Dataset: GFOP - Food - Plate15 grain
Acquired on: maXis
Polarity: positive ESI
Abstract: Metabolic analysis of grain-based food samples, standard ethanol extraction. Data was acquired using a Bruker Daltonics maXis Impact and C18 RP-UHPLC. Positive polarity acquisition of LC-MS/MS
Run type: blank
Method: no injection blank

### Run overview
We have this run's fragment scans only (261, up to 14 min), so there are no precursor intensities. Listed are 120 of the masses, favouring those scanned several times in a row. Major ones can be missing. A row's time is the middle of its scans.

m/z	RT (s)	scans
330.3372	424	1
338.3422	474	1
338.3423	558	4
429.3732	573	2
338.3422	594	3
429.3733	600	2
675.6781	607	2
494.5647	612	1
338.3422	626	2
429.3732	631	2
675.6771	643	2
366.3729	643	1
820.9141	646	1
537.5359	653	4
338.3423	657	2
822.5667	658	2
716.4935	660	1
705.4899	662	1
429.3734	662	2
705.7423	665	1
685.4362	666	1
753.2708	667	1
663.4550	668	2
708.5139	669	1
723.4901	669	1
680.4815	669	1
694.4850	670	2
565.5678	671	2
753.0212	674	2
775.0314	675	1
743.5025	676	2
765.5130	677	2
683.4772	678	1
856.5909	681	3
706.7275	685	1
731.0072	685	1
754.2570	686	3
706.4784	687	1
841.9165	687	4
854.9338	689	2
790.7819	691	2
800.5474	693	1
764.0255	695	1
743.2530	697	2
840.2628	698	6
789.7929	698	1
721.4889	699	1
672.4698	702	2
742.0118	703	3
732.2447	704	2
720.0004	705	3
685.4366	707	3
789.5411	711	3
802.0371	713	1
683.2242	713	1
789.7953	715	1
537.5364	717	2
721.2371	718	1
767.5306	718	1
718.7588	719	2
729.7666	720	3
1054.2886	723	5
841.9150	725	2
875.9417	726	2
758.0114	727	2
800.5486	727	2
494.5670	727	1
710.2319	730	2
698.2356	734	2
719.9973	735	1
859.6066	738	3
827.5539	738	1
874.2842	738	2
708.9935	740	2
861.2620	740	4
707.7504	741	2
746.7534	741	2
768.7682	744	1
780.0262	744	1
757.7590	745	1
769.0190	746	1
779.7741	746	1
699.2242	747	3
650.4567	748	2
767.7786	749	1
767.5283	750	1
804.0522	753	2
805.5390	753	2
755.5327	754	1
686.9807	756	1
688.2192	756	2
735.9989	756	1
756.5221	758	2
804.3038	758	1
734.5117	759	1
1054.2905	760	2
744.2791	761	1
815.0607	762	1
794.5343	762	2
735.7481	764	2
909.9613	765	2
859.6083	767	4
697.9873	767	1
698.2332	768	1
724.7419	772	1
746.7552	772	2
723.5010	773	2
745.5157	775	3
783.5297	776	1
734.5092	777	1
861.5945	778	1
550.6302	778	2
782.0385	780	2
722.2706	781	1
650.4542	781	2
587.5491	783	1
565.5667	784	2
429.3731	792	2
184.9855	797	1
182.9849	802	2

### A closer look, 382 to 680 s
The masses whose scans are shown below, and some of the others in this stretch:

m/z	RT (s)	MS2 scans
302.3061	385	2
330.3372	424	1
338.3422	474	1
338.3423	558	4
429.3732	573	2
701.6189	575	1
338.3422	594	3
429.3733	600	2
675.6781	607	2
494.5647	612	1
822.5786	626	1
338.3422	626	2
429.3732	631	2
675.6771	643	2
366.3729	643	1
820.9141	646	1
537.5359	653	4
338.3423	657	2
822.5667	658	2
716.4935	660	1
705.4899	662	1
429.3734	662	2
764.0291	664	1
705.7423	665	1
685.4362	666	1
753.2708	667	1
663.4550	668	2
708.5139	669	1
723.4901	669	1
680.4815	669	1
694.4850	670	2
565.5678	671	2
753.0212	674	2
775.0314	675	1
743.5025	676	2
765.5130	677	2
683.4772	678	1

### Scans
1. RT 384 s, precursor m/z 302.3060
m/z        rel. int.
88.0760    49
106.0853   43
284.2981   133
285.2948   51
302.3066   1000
The ion is C18H40NO2+. This scan alone may not settle the call.

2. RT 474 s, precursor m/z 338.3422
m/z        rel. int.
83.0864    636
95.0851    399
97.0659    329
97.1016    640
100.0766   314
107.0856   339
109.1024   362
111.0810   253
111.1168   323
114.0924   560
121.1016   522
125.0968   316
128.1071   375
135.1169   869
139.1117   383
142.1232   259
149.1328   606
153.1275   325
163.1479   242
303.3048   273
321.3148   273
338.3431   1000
Likely formula C22H43NO ([M+H]+, ion C22H44NO+). Likely class: Fatty Acyls.
Assigned peaks:
  m/z 83.0864 C6H11+
  m/z 95.0851 C7H11+
  m/z 97.1016 C7H13+
  m/z 100.0766 C5H10NO+
  m/z 107.0856 C8H11+
  m/z 111.0810 C7H11O+
  m/z 111.1168 C8H15+
  m/z 121.1016 C9H13+
  m/z 125.0968 C8H13O+
  m/z 128.1071 C7H14NO+
  m/z 135.1169 C10H15+
  m/z 139.1117 C9H15O+
  m/z 142.1232 C8H16NO+
  m/z 149.1328 C11H17+
  m/z 153.1275 C10H17O+
  m/z 163.1479 C12H19+
  m/z 303.3048 C22H39+ (H2O + NH3 lost)
  m/z 321.3148 C22H41O+ (NH3 lost)
  m/z 338.3431 C22H44NO+ (precursor)

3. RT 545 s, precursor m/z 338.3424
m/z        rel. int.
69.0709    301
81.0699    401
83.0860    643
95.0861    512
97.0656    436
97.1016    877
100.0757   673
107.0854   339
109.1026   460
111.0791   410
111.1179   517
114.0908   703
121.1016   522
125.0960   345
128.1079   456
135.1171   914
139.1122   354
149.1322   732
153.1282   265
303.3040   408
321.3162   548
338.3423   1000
Likely formula C22H43NO ([M+H]+, ion C22H44NO+). Likely class: Fatty Acyls.
Assigned peaks:
  m/z 81.0699 C6H9+
  m/z 83.0860 C6H11+
  m/z 95.0861 C7H11+
  m/z 97.0656 C6H9O+
  m/z 97.1016 C7H13+
  m/z 100.0757 C5H10NO+
  m/z 107.0854 C8H11+
  m/z 114.0908 C6H12NO+
  m/z 121.1016 C9H13+
  m/z 125.0960 C8H13O+
  m/z 128.1079 C7H14NO+
  m/z 135.1171 C10H15+
  m/z 139.1122 C9H15O+
  m/z 149.1322 C11H17+
  m/z 153.1282 C10H17O+
  m/z 303.3040 C22H39+ (H2O + NH3 lost)
  m/z 321.3162 C22H41O+ (NH3 lost)
  m/z 338.3423 C22H44NO+ (precursor)

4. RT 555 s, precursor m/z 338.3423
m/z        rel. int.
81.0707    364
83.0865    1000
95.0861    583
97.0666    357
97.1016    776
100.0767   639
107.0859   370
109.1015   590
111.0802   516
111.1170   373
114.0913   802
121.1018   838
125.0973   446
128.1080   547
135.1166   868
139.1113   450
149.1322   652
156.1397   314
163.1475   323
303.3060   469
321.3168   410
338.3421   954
Likely formula C22H43NO ([M+H]+, ion C22H44NO+). Likely class: Fatty Acyls.
Assigned peaks:
  m/z 81.0707 C6H9+
  m/z 83.0865 C6H11+
  m/z 95.0861 C7H11+
  m/z 97.1016 C7H13+
  m/z 107.0859 C8H11+
  m/z 109.1015 C8H13+
  m/z 111.0802 C7H11O+
  m/z 111.1170 C8H15+
  m/z 114.0913 C6H12NO+
  m/z 121.1018 C9H13+
  m/z 135.1166 C10H15+
  m/z 139.1113 C9H15O+
  m/z 149.1322 C11H17+
  m/z 163.1475 C12H19+
  m/z 303.3060 C22H39+ (H2O + NH3 lost)
  m/z 321.3168 C22H41O+ (NH3 lost)
  m/z 338.3421 C22H44NO+ (precursor)

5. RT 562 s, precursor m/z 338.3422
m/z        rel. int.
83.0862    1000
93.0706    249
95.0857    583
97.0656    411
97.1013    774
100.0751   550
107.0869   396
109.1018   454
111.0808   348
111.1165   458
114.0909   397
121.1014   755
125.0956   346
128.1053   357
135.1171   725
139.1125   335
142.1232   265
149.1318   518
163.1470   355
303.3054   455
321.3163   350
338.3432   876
Likely formula C22H43NO ([M+H]+, ion C22H44NO+). Likely class: Fatty Acyls.
Assigned peaks:
  m/z 83.0862 C6H11+
  m/z 93.0706 C7H9+
  m/z 95.0857 C7H11+
  m/z 97.0656 C6H9O+
  m/z 97.1013 C7H13+
  m/z 100.0751 C5H10NO+
  m/z 109.1018 C8H13+
  m/z 111.0808 C7H11O+
  m/z 111.1165 C8H15+
  m/z 114.0909 C6H12NO+
  m/z 121.1014 C9H13+
  m/z 125.0956 C8H13O+
  m/z 135.1171 C10H15+
  m/z 139.1125 C9H15O+
  m/z 142.1232 C8H16NO+
  m/z 149.1318 C11H17+
  m/z 303.3054 C22H39+ (H2O + NH3 lost)
  m/z 321.3163 C22H41O+ (NH3 lost)
  m/z 338.3432 C22H44NO+ (precursor)

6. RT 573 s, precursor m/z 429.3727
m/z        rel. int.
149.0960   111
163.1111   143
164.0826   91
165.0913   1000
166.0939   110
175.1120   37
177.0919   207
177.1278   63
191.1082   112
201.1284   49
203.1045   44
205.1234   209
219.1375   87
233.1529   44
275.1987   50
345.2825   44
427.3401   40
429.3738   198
Likely formula C29H48O2 ([M+H]+, ion C29H49O2+). Likely class: Prenol lipids.
Assigned peaks:
  m/z 149.0960 C10H13O+
  m/z 163.1111 C11H15O+
  m/z 165.0913 C10H13O2+
  m/z 177.0919 C11H13O2+
  m/z 177.1278 C12H17O+
  m/z 201.1284 C14H17O+
  m/z 219.1375 C14H19O2+
  m/z 233.1529 C15H21O2+
  m/z 429.3738 C29H49O2+ (precursor)

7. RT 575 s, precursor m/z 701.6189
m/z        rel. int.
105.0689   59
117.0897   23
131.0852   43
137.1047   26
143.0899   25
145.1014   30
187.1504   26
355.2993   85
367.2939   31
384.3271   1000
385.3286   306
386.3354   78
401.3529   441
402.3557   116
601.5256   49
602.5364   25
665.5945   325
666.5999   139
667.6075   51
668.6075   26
Tentative composition C44H81N2O4+. Likely class: Fatty Acyls.
Possible structures for C44H80N2O4 [M+H]+ (probability):
  CCCCCCC(O)CCCCCCCCCCC(=O)NCc1cccc(CNC(=O)CCCCCCCCCCC(O)CCCCCC)c1: 0.28
  CCCCCCC(O)CCCCCCCCCCC(=O)NCc1ccc(CNC(=O)CCCCCCCCCCC(O)CCCCCC)cc1: 0.17
  CCCCCCCC(O)CCCCCCCCCC(=O)NCc1cccc(CNC(=O)CCCCCCCCCC(O)CCCCCCC)c1: 0.03
  something else: 0.52
Assigned peaks:
  m/z 105.0689 C8H9+
  m/z 131.0852 C10H11+
  m/z 355.2993 C25H39O+
  m/z 384.3271 C26H42NO+
  m/z 401.3529 C26H45N2O+
  m/z 665.5945 C44H77N2O2+ (2 H2O lost)

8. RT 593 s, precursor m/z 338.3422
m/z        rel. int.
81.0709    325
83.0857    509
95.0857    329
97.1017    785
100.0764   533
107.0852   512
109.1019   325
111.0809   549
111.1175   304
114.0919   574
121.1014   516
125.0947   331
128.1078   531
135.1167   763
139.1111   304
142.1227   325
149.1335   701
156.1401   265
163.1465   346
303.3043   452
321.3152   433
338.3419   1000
Likely formula C22H43NO ([M+H]+, ion C22H44NO+). Likely class: Fatty Acyls.
Assigned peaks:
  m/z 83.0857 C6H11+
  m/z 95.0857 C7H11+
  m/z 97.1017 C7H13+
  m/z 100.0764 C5H10NO+
  m/z 107.0852 C8H11+
  m/z 109.1019 C8H13+
  m/z 111.0809 C7H11O+
  m/z 111.1175 C8H15+
  m/z 114.0919 C6H12NO+
  m/z 121.1014 C9H13+
  m/z 128.1078 C7H14NO+
  m/z 135.1167 C10H15+
  m/z 139.1111 C9H15O+
  m/z 142.1227 C8H16NO+
  m/z 303.3043 C22H39+ (H2O + NH3 lost)
  m/z 321.3152 C22H41O+ (NH3 lost)
  m/z 338.3419 C22H44NO+ (precursor)

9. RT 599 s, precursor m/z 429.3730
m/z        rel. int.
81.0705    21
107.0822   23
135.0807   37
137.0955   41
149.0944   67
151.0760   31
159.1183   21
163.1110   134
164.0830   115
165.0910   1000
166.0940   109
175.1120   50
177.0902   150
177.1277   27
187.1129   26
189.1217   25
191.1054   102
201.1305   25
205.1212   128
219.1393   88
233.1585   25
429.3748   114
Likely formula C29H48O2 ([M+H]+, ion C29H49O2+). Likely class: Prenol lipids.
Assigned peaks:
  m/z 137.0955 C9H13O+
  m/z 163.1110 C11H15O+
  m/z 164.0830 C10H12O2+•
  m/z 165.0910 C10H13O2+
  m/z 175.1120 C12H15O+
  m/z 177.0902 C11H13O2+
  m/z 205.1212 C13H17O2+
  m/z 429.3748 C29H49O2+ (precursor)

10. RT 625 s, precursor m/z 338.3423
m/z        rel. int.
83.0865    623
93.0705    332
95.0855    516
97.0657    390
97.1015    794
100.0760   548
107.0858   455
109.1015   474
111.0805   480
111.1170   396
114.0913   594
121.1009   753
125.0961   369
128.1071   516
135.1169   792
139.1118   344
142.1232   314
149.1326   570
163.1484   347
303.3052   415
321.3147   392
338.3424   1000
Likely formula C22H43NO ([M+H]+, ion C22H44NO+). Likely class: Fatty Acyls.
Assigned peaks:
  m/z 83.0865 C6H11+
  m/z 93.0705 C7H9+
  m/z 95.0855 C7H11+
  m/z 97.0657 C6H9O+
  m/z 97.1015 C7H13+
  m/z 100.0760 C5H10NO+
  m/z 107.0858 C8H11+
  m/z 109.1015 C8H13+
  m/z 111.0805 C7H11O+
  m/z 111.1170 C8H15+
  m/z 114.0913 C6H12NO+
  m/z 121.1009 C9H13+
  m/z 125.0961 C8H13O+
  m/z 128.1071 C7H14NO+
  m/z 135.1169 C10H15+
  m/z 139.1118 C9H15O+
  m/z 142.1232 C8H16NO+
  m/z 149.1326 C11H17+
  m/z 163.1484 C12H19+
  m/z 303.3052 C22H39+ (H2O + NH3 lost)
  m/z 321.3147 C22H41O+ (NH3 lost)
  m/z 338.3424 C22H44NO+ (precursor)

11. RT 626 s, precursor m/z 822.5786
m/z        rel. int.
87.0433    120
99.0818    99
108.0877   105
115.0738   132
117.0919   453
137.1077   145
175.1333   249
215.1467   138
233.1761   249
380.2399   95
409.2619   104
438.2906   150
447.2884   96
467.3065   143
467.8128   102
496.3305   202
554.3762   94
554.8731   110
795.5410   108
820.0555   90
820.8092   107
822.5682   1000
By mass alone: 137.1077 C8H13N2+, 87.0433 C4H7O2+.

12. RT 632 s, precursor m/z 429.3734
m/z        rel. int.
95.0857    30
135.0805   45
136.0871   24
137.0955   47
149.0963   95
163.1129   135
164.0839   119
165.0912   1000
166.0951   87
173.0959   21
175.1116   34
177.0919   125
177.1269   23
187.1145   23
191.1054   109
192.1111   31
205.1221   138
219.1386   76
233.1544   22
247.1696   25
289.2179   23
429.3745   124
Likely formula C29H48O2 ([M+H]+, ion C29H49O2+). Likely class: Prenol lipids.
Assigned peaks:
  m/z 135.0805 C9H11O+
  m/z 137.0955 C9H13O+
  m/z 149.0963 C10H13O+
  m/z 164.0839 C10H12O2+•
  m/z 165.0912 C10H13O2+
  m/z 177.0919 C11H13O2+
  m/z 205.1221 C13H17O2+
  m/z 219.1386 C14H19O2+
  m/z 429.3745 C29H49O2+ (precursor)

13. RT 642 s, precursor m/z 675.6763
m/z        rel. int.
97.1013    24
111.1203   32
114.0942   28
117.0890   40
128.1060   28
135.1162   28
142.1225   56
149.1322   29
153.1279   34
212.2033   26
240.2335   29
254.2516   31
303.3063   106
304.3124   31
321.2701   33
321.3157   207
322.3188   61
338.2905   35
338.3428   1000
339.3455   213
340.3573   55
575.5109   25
The ion is C44H87N2O2+. This scan alone may not settle the call.
Assigned peaks:
  m/z 142.1225 C8H16NO+
  m/z 321.3157 C22H41O+
  m/z 338.3428 C22H44NO+
  m/z 340.3573 C22H46NO+

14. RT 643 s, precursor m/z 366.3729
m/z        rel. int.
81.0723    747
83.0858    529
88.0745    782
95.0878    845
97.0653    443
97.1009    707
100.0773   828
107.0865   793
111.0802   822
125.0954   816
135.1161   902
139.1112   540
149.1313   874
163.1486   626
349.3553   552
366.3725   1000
Tentative composition C24H48NO+.

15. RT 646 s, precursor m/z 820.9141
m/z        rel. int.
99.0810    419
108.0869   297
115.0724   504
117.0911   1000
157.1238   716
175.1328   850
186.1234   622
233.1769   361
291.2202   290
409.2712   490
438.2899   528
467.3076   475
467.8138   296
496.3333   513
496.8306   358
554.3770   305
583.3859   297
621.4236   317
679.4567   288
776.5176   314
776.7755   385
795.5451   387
By mass alone: 117.0911 C6H13O2+, 99.0810 C6H11O+.

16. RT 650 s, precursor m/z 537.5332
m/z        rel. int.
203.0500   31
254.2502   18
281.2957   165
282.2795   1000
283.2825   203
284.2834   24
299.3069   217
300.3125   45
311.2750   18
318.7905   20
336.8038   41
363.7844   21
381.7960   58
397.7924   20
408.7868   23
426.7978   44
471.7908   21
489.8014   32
[M+H]+ of C34H68N2O2; a weak lead is N-[2-(hexadecanoylamino)ethyl]hexadecanamide, CCCCCCCCCCCCCCCC(=O)NCCNC(=O)CCCCCCCCCCCCCCC or something close to it. Likely class: Fatty Acyls.
Assigned peaks:
  m/z 281.2957 C18H37N2+
  m/z 282.2795 C18H36NO+
  m/z 299.3069 C18H39N2O+

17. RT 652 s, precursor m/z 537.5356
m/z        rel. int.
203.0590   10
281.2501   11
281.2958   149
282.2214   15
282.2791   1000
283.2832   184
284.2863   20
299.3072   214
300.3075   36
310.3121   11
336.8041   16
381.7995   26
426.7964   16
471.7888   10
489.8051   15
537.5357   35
[M+H]+ of C34H68N2O2; a weak lead is N-[2-(hexadecanoylamino)ethyl]hexadecanamide, CCCCCCCCCCCCCCCC(=O)NCCNC(=O)CCCCCCCCCCCCCCC or something close to it. Likely class: Fatty Acyls.
Assigned peaks:
  m/z 281.2958 C18H37N2+
  m/z 282.2791 C18H36NO+
  m/z 299.3072 C18H39N2O+
  m/z 537.5357 C34H69N2O2+ (precursor)

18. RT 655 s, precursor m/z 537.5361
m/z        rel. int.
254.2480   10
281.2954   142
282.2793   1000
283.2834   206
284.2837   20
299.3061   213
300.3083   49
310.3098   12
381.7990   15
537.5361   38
[M+H]+ of C34H68N2O2; a weak lead is N-[2-(hexadecanoylamino)ethyl]hexadecanamide, CCCCCCCCCCCCCCCC(=O)NCCNC(=O)CCCCCCCCCCCCCCC or something close to it. Likely class: Fatty Acyls.
Possible structures for C34H68N2O2 [M+H]+ (probability):
  N-[2-(hexadecanoylamino)ethyl]hexadecanamide, CCCCCCCCCCCCCCCC(=O)NCCNC(=O)CCCCCCCCCCCCCCC: 0.40
  something else: 0.60
Assigned peaks:
  m/z 281.2954 C18H37N2+
  m/z 282.2793 C18H36NO+
  m/z 299.3061 C18H39N2O+
  m/z 537.5361 C34H69N2O2+ (precursor)

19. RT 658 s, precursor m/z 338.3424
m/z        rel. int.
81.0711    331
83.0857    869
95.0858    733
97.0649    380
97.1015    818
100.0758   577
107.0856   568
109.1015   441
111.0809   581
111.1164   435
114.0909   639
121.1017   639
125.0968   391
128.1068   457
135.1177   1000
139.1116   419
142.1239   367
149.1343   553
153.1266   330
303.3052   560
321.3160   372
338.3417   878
Likely formula C22H43NO ([M+H]+, ion C22H44NO+). Likely class: Fatty Acyls.
Assigned peaks:
  m/z 83.0857 C6H11+
  m/z 95.0858 C7H11+
  m/z 97.0649 C6H9O+
  m/z 97.1015 C7H13+
  m/z 100.0758 C5H10NO+
  m/z 107.0856 C8H11+
  m/z 109.1015 C8H13+
  m/z 111.0809 C7H11O+
  m/z 111.1164 C8H15+
  m/z 114.0909 C6H12NO+
  m/z 121.1017 C9H13+
  m/z 125.0968 C8H13O+
  m/z 128.1068 C7H14NO+
  m/z 135.1177 C10H15+
  m/z 139.1116 C9H15O+
  m/z 153.1266 C10H17O+
  m/z 303.3052 C22H39+ (H2O + NH3 lost)
  m/z 321.3160 C22H41O+ (NH3 lost)
  m/z 338.3417 C22H44NO+ (precursor)

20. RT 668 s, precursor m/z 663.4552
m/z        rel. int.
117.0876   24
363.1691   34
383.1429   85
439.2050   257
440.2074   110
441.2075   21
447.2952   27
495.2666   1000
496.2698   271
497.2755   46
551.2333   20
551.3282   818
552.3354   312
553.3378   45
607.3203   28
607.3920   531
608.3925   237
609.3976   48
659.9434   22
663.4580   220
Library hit: Tris(2,4-di-tert-butylphenyl)phosphate; C42H63O4P; [M+H]+; CC(C)(C)c1ccc(OP(=O)(Oc2ccc(C(C)(C)C)cc2C(C)(C)C)Oc2ccc(C(C)(C)C)cc2C(C)(C)C)c(C(C)(C)C)c1. Compound class: Organic phosphoric acids and derivatives.
Assigned peaks:
  m/z 439.2050 C26H32O4P+
  m/z 495.2666 C30H40O4P+
  m/z 551.3282 C34H48O4P+
  m/z 552.3354 C34H49O4P+•
  m/z 607.3920 C38H56O4P+ (C4H8 lost)
  m/z 663.4580 C42H64O4P+ (precursor)

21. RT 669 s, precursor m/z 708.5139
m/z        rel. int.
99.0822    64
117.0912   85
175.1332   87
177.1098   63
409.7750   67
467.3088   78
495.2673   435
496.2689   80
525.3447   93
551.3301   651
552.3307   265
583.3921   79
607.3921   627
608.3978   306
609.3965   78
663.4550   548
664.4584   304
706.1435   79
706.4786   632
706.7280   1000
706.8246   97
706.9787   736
Mass differences fit C2H7N to 663.4550. By mass alone: 117.0912 C6H13O2+.

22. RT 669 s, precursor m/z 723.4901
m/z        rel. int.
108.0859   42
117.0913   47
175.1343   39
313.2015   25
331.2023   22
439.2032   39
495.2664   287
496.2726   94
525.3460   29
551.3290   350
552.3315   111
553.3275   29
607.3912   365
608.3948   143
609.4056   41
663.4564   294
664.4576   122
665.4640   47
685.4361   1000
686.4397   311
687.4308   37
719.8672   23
Tentative composition C39H73NaO8P+. Another ion of the same compound would help confirm this. Much of the strong signal is not assigned to this ion.

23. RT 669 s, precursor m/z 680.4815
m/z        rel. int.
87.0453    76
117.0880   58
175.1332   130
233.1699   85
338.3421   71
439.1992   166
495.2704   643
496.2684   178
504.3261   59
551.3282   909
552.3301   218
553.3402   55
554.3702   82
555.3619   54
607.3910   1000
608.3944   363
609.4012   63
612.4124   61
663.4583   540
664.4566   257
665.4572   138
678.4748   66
Elutes with scan 20, and together they fit one molecule, C42H63O4P, as [M+H]+ there and [M+NH4]+ here. So this ion is probably C42H67NO4P+.

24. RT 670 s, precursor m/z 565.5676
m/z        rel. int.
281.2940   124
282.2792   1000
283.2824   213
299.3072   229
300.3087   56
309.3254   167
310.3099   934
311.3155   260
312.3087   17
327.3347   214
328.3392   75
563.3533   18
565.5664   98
[M+H]+ of C36H72N2O2; a weak lead is N-[2-(hexadecanoylamino)ethyl]octadecanamide, CCCCCCCCCCCCCCCCCC(=O)NCCNC(=O)CCCCCCCCCCCCCCC or something close to it. Likely class: Fatty Acyls.
Possible structures for C36H72N2O2 [M+H]+ (probability):
  N-[2-(hexadecanoylamino)ethyl]octadecanamide, CCCCCCCCCCCCCCCCCC(=O)NCCNC(=O)CCCCCCCCCCCCCCC: 0.43
  something else: 0.57
Assigned peaks:
  m/z 281.2940 C18H37N2+
  m/z 282.2792 C18H36NO+
  m/z 299.3072 C18H39N2O+
  m/z 309.3254 C20H41N2+
  m/z 310.3099 C20H40NO+
  m/z 565.5664 C36H73N2O2+ (precursor)

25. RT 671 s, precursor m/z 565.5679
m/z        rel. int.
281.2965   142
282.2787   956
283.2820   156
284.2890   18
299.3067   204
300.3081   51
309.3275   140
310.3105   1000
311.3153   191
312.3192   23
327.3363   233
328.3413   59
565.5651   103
[M+H]+ of C36H72N2O2; a weak lead is N-[2-(hexadecanoylamino)ethyl]octadecanamide, CCCCCCCCCCCCCCCCCC(=O)NCCNC(=O)CCCCCCCCCCCCCCC or something close to it. Likely class: Fatty Acyls.
Possible structures for C36H72N2O2 [M+H]+ (probability):
  N-[2-(hexadecanoylamino)ethyl]octadecanamide, CCCCCCCCCCCCCCCCCC(=O)NCCNC(=O)CCCCCCCCCCCCCCC: 0.43
  something else: 0.57
Assigned peaks:
  m/z 281.2965 C18H37N2+
  m/z 282.2787 C18H36NO+
  m/z 299.3067 C18H39N2O+
  m/z 309.3275 C20H41N2+
  m/z 310.3105 C20H40NO+
  m/z 327.3363 C20H43N2O+
  m/z 565.5651 C36H73N2O2+ (precursor)

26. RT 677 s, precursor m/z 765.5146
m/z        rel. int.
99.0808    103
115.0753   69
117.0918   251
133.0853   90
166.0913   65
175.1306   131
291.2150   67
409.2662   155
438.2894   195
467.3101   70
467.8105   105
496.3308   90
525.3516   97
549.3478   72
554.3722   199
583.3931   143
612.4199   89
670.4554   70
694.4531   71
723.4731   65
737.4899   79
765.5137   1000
By mass alone: 117.0918 C6H13O2+, 99.0808 C6H11O+.

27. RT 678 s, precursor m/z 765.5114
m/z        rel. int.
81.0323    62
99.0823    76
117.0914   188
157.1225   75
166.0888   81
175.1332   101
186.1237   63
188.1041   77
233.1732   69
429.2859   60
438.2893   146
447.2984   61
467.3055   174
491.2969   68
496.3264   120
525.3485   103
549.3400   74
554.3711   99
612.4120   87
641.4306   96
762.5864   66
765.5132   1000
By mass alone: 157.1225 C9H17O2+, 117.0914 C6H13O2+.

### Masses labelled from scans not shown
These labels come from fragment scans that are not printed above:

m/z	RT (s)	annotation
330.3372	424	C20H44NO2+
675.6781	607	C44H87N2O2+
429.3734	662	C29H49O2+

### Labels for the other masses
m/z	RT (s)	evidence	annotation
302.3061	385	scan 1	probably C18H40NO2+
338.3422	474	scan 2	probably C22H43NO [M+H]+
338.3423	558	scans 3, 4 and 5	probably C22H43NO [M+H]+
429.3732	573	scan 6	probably C29H48O2 [M+H]+
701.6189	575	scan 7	tentatively C44H81N2O4+
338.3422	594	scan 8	probably C22H43NO [M+H]+
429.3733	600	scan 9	probably C29H48O2 [M+H]+
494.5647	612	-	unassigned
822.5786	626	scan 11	unassigned
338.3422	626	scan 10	probably C22H43NO [M+H]+
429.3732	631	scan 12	probably C29H48O2 [M+H]+
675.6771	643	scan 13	probably C44H87N2O2+
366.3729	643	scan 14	tentatively C24H48NO+
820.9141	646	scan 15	unassigned
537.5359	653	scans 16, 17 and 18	tentatively N-[2-(hexadecanoylamino)ethyl]hexadecanamide or an isomer, C34H68N2O2 [M+H]+, usually a lab contaminant
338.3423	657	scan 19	probably C22H43NO [M+H]+
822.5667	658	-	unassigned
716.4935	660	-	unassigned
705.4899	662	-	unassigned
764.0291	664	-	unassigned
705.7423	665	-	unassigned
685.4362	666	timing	probably [M+Na]+ of the molecule that gives 663.4550 (putatively Tris(2,4-di-tert-butylphenyl)phosphate), usually a lab contaminant
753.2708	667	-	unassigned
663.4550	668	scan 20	putatively Tris(2,4-di-tert-butylphenyl)phosphate, C42H63O4P [M+H]+, usually a lab contaminant
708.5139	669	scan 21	unassigned
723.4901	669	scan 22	tentatively C39H73NaO8P+ (the spectrum may be mixed)
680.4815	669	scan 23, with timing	probably [M+NH4]+ of the molecule that gives 663.4550 (putatively Tris(2,4-di-tert-butylphenyl)phosphate), usually a lab contaminant
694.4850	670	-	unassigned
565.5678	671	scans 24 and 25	tentatively N-[2-(hexadecanoylamino)ethyl]octadecanamide or an isomer, C36H72N2O2 [M+H]+, usually a lab contaminant
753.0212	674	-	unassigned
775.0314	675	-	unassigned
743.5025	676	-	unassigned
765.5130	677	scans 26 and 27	unassigned
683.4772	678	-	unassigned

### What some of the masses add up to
- At 668 s, 3 masses probably come from one molecule, putatively Tris(2,4-di-tert-butylphenyl)phosphate (C42H63O4P), usually a lab contaminant: 663.4550 [M+H]+, 685.4362 [M+Na]+ and 680.4815 [M+NH4]+.